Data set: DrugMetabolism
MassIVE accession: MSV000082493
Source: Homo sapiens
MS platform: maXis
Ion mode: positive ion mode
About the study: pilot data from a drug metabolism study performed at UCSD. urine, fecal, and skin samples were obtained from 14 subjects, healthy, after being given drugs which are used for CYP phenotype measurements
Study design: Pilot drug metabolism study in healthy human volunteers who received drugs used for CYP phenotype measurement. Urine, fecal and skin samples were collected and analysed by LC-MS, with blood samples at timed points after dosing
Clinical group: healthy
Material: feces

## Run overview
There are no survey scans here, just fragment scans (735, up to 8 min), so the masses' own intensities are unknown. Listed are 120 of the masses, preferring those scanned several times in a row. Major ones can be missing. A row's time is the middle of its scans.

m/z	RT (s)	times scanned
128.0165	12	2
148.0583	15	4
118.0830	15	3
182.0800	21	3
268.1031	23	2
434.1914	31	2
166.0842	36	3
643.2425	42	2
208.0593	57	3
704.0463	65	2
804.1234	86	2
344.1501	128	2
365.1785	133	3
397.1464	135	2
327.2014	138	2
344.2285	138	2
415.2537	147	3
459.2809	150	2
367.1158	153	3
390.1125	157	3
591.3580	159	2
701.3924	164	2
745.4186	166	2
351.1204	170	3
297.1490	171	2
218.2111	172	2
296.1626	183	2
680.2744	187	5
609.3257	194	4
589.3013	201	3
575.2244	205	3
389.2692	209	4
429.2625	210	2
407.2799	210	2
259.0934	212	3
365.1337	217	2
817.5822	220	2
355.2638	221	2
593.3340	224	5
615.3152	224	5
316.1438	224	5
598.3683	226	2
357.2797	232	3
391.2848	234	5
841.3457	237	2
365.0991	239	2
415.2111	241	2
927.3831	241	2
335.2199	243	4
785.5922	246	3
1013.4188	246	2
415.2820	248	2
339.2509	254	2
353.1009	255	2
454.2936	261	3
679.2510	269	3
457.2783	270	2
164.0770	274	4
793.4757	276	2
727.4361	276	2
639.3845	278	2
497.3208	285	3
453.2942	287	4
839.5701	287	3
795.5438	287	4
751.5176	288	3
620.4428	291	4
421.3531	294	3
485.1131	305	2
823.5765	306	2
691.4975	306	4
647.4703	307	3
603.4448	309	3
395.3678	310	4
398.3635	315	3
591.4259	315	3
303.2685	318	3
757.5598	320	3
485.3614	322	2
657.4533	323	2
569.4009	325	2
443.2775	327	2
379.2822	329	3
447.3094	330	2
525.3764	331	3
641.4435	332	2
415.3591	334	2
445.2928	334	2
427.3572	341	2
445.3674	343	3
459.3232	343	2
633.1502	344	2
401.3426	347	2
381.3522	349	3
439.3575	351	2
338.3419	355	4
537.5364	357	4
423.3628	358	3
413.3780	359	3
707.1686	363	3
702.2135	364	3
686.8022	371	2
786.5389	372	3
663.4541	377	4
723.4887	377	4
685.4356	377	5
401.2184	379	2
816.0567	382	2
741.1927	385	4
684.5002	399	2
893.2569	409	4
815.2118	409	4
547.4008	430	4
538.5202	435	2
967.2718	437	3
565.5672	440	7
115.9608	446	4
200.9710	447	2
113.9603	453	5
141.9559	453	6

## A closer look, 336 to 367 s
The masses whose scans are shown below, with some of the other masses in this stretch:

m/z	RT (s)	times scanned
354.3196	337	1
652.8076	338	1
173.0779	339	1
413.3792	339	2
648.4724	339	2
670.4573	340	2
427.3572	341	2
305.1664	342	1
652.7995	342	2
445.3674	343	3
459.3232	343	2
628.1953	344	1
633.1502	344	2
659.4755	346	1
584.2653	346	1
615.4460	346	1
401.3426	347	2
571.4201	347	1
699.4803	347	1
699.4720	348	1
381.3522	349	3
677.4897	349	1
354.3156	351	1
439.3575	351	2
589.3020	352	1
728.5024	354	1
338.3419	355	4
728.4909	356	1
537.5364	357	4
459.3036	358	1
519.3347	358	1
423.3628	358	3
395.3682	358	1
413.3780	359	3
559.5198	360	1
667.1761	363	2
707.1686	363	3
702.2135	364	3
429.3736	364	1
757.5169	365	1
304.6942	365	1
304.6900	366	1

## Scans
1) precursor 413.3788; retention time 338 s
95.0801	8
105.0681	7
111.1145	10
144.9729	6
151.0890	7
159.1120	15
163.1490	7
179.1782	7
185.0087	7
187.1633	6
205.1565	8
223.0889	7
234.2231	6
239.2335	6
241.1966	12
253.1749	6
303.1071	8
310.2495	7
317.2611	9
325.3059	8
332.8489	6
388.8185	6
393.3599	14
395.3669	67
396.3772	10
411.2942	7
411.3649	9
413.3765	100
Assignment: Best ion formula, uncertain: C29H49O+.

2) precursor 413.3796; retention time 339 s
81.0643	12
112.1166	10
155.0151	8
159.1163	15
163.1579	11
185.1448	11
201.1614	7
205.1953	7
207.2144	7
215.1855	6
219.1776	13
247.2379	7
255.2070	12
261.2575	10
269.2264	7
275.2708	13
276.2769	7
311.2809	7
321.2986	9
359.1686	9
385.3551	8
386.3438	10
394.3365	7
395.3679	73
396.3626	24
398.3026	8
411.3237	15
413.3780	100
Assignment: Best ion formula, uncertain: C29H49O+.

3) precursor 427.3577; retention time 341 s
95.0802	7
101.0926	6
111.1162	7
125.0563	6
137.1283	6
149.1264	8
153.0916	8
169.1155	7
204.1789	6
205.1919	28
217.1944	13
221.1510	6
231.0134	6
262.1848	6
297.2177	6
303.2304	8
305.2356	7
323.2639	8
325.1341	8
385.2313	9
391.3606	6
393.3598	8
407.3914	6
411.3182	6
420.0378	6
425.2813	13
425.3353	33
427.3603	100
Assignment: Fragments with one fitting formula: 149.1264 C6H17N2O2+, 111.1162 C8H15+. Formula: undetermined. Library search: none.

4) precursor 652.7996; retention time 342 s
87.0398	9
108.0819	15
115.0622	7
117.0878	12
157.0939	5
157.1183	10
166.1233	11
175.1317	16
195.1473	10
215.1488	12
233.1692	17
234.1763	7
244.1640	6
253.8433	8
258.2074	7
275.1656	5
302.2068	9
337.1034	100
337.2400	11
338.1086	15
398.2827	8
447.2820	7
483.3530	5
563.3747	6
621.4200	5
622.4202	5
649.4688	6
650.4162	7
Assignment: Fragments with one fitting formula: 166.1233 C10H16NO+, 108.0819 C7H10N+. Formula: undetermined. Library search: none.

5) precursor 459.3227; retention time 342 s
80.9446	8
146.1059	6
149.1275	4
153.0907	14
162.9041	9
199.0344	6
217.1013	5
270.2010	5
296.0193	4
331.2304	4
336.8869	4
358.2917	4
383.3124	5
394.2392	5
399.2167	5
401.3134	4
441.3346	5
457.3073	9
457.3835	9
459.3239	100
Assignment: Best ion formula, uncertain: C30H44NaO2+. This ion alone may not settle the call.

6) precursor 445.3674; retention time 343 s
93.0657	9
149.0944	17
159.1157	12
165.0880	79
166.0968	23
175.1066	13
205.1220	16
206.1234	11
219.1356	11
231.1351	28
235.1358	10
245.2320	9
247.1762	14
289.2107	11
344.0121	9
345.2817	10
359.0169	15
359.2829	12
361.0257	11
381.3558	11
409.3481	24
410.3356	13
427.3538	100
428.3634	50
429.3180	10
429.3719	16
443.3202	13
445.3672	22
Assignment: Best ion formula, uncertain: C29H49O3+. Estimated probability 0.80.
Candidates for C29H48O3 [M+H]+, with the chance of each:
- CCC(CCC(C)C1CCC2=C3C(O)C4OC45CC(O)CCC5(C)C3CCC21C)C(C)C: 15%
- 3b,5-dihydroxy-5a-stigmast-7-en-6-one, CCC(CCC(C)C1CCC2C3=CC(=O)C4(O)CC(O)CCC4(C)C3CCC21C)C(C)C: 4%
- something else: 81%
Annotated peaks:
- 445.3672 C29H49O3+ (precursor)
- 427.3538 C29H47O2+ (H2O lost)
- 409.3481 C29H45O+ (2 H2O lost)
- 231.1351 C15H19O2+
- 219.1356 C14H19O2+
- 205.1220 C13H17O2+
- 159.1157 C12H15+
- 149.0944 C10H13O+

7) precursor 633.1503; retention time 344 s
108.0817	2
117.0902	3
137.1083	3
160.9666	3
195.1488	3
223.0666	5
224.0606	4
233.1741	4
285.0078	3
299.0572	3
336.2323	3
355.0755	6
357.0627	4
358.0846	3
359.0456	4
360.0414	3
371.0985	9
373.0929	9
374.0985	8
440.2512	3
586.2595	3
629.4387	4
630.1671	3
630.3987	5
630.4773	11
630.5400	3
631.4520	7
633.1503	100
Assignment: Fragments with one fitting formula: 137.1083 C8H13N2+, 108.0817 C7H10N+. Formula: undetermined. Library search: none.

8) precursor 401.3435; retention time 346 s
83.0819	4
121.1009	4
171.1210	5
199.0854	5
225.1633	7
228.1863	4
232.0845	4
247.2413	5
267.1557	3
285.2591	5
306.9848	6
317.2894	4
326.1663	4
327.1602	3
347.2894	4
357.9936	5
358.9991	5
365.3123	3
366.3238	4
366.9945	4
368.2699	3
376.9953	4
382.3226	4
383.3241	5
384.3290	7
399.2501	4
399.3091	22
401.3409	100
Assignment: Best ion formula, uncertain: C27H45O2+. This scan alone may not settle the call.

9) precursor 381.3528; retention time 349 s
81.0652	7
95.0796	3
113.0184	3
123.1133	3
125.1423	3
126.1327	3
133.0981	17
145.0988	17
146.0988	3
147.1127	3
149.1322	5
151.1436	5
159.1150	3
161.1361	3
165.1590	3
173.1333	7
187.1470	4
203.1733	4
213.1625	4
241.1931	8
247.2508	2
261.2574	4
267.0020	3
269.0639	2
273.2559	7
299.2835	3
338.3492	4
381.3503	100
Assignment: Best ion formula, uncertain: C28H45+. This scan alone may not settle the call.

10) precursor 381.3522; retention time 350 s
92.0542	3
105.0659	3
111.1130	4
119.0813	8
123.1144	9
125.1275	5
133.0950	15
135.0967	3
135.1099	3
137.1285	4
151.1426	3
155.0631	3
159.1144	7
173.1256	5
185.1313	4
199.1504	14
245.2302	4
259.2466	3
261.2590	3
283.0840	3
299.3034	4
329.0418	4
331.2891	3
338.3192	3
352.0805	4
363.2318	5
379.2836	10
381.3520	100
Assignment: Best ion formula, uncertain: C28H45+. This scan alone may not settle the call.

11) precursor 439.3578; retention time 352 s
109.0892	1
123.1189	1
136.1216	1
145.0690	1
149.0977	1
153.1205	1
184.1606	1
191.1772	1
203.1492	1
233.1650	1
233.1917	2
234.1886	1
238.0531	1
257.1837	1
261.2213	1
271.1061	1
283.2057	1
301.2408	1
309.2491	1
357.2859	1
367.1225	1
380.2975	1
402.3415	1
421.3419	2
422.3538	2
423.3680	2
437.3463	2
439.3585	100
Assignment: Best ion formula, uncertain: C30H47O2+.

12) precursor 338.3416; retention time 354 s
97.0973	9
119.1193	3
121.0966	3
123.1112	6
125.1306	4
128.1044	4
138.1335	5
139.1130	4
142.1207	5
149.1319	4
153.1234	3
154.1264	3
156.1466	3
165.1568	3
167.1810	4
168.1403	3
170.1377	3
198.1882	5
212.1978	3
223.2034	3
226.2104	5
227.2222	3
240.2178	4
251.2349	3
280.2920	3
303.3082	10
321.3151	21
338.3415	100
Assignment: Probably FA 22:1 amide, C22H43NO, as [M+H]+.

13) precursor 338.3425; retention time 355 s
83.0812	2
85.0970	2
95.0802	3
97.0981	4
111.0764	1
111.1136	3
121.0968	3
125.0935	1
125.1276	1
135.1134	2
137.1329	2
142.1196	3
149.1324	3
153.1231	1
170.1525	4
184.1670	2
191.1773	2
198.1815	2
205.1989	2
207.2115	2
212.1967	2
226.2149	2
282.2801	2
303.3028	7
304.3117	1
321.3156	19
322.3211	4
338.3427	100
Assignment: Probably FA 22:1 amide, C22H43NO, as [M+H]+. Estimated probability 0.76.
Annotated peaks:
- 338.3427 C22H44NO+ (precursor)
- 321.3156 C22H41O+ (NH3 lost)
- 303.3028 C22H39+ (H2O + NH3 lost)
- 282.2801 C18H36NO+ (C4H8 lost)
- 226.2149 C14H28NO+ (C8H16 lost)
- 207.2115 C15H27+ (C7H17NO lost)
- 184.1670 C11H22NO+ (C11H22 lost)
- 170.1525 C10H20NO+ (C12H24 lost)
- 149.1324 C11H17+
- 137.1329 C10H17+

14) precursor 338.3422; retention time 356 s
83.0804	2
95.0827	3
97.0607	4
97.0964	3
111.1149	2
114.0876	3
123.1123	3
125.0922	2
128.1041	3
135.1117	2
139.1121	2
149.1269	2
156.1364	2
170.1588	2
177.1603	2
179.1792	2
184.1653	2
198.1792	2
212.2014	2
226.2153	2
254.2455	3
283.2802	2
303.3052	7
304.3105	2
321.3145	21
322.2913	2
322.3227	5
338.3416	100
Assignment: Probably FA 22:1 amide, C22H43NO, as [M+H]+. This scan alone may not settle the call. Estimated probability 0.81.
Annotated peaks:
- 338.3416 C22H44NO+ (precursor)
- 321.3145 C22H41O+ (NH3 lost)
- 303.3052 C22H39+ (H2O + NH3 lost)
- 254.2455 C16H32NO+ (C6H12 lost)
- 226.2153 C14H28NO+ (C8H16 lost)
- 212.2014 C13H26NO+ (C9H18 lost)
- 179.1792 C13H23+ (C9H21NO lost)
- 156.1364 C9H18NO+ (C13H26 lost)
- 139.1121 C9H15O+ (C13H29N lost)
- 111.1149 C8H15+

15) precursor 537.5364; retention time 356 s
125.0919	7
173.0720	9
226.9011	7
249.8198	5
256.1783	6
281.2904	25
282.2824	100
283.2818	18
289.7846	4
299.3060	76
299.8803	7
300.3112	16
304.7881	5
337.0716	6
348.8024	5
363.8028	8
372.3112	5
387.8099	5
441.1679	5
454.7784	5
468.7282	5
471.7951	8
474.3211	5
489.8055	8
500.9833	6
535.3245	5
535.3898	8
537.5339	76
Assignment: Composition C34H69N2O2+; not identified further. This scan alone may not settle the call.

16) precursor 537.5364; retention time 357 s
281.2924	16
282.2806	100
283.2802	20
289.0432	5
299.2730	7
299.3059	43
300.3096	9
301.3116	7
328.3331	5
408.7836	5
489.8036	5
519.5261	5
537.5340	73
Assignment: Tentatively N-[2-(hexadecanoylamino)ethyl]hexadecanamide, CCCCCCCCCCCCCCCC(=O)NCCNC(=O)CCCCCCCCCCCCCCC or a related isomer (C34H68N2O2, [M+H]+). Estimated probability 0.63.
Annotated peaks:
- 537.5340 C34H69N2O2+ (precursor)
- 519.5261 C34H67N2O+ (H2O lost)
- 299.3059 C18H39N2O+
- 282.2806 C18H36NO+
- 281.2924 C18H37N2+

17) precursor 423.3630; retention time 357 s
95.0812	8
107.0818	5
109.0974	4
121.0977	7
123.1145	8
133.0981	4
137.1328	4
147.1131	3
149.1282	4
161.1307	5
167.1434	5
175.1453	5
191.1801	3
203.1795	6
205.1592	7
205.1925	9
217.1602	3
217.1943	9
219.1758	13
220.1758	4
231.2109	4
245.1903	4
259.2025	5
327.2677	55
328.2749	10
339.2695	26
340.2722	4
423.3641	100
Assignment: C30H47O+; most likely C30H46O as [M+H]+. No structure assigned. Estimated probability 0.83.
Annotated peaks:
- 423.3641 C30H47O+ (precursor)
- 339.2695 C24H35O+ (C6H12 lost)
- 327.2677 C23H35O+ (C7H12 lost)
- 259.2025 C18H27O+ (C12H20 lost)
- 245.1903 C17H25O+ (C13H22 lost)
- 231.2109 C17H27+ (C13H20O lost)
- 217.1943 C16H25+
- 205.1925 C15H25+
- 205.1592 C14H21O+
- 203.1795 C15H23+
- 191.1801 C14H23+
- 167.1434 C11H19O+
- 161.1307 C12H17+
- 137.1328 C10H17+

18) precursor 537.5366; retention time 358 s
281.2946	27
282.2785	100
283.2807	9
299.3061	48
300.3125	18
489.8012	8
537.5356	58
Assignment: Tentatively N-[2-(hexadecanoylamino)ethyl]hexadecanamide, CCCCCCCCCCCCCCCC(=O)NCCNC(=O)CCCCCCCCCCCCCCC or a related isomer (C34H68N2O2, [M+H]+). Estimated probability 0.62. Class: Fatty Acyls. This scan alone may not settle the call.
Annotated peaks:
- 537.5356 C34H69N2O2+ (precursor)
- 299.3061 C18H39N2O+
- 282.2785 C18H36NO+
- 281.2946 C18H37N2+

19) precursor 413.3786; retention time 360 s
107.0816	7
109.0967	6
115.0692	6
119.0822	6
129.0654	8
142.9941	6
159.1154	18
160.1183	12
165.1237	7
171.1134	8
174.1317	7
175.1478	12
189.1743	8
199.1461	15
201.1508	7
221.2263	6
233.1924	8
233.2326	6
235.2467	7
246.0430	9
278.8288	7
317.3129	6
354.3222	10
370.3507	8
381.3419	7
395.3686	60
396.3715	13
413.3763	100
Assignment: Best ion formula, uncertain: C29H49O+.

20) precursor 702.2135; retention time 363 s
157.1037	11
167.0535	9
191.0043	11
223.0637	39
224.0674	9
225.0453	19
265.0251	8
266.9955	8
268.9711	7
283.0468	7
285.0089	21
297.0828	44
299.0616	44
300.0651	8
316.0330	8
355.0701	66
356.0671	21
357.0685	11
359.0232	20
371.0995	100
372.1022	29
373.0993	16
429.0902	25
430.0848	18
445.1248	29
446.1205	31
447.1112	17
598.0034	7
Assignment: Likely siloxane background ion. Estimated probability 0.95.

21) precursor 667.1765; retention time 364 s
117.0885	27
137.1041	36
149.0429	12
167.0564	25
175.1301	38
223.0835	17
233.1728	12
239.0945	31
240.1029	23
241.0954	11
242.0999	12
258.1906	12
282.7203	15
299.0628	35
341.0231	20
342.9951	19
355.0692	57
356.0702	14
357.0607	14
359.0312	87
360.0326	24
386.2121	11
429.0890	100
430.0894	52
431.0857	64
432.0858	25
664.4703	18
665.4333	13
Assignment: Likely siloxane background ion. This scan alone may not settle the call. Estimated probability 0.91.

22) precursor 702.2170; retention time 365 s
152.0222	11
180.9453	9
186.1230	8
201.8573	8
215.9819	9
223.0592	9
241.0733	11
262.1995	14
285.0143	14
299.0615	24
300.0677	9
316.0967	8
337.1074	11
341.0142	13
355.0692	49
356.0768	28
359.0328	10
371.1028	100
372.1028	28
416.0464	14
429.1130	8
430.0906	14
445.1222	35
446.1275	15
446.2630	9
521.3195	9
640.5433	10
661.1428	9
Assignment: Likely siloxane background ion. This scan alone may not settle the call. Estimated probability 0.93.

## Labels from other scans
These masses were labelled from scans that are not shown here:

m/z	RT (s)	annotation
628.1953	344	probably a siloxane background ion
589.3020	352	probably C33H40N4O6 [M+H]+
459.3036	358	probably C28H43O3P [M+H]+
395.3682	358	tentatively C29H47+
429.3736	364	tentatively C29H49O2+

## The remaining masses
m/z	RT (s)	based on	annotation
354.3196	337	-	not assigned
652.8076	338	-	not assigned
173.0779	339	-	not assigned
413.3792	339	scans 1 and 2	tentatively C29H49O+
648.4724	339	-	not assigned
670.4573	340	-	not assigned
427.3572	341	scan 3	not assigned
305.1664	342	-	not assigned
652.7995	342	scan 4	not assigned
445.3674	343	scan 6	tentatively C29H49O3+
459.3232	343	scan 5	tentatively C30H44NaO2+
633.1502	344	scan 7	not assigned
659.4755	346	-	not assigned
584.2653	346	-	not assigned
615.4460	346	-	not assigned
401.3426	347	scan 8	tentatively C27H45O2+
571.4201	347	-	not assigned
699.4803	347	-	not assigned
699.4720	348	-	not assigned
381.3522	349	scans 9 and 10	tentatively C28H45+
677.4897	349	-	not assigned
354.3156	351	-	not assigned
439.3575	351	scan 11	tentatively C30H47O2+
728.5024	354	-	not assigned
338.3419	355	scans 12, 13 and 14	likely FA 22:1 amide, C22H43NO [M+H]+, usually a lab contaminant
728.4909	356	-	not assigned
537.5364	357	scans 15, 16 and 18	tentatively N-[2-(hexadecanoylamino)ethyl]hexadecanamide or an isomer, C34H68N2O2 [M+H]+, usually a lab contaminant
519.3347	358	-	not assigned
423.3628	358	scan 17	probably C30H46O [M+H]+
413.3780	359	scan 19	tentatively C29H49O+
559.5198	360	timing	probably [M+Na]+ of the molecule that gives 537.5364 (tentatively N-[2-(hexadecanoylamino)ethyl]hexadecanamide or an isomer), usually a lab contaminant
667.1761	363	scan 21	probably a siloxane background ion
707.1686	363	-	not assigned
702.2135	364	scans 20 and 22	probably a siloxane background ion
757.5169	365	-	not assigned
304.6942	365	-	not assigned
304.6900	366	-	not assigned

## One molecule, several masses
- At 357 s, 2 masses probably come from one molecule, tentatively N-[2-(hexadecanoylamino)ethyl]hexadecanamide or an isomer (C34H68N2O2), usually a lab contaminant: 537.5364 [M+H]+ and 559.5198 [M+Na]+.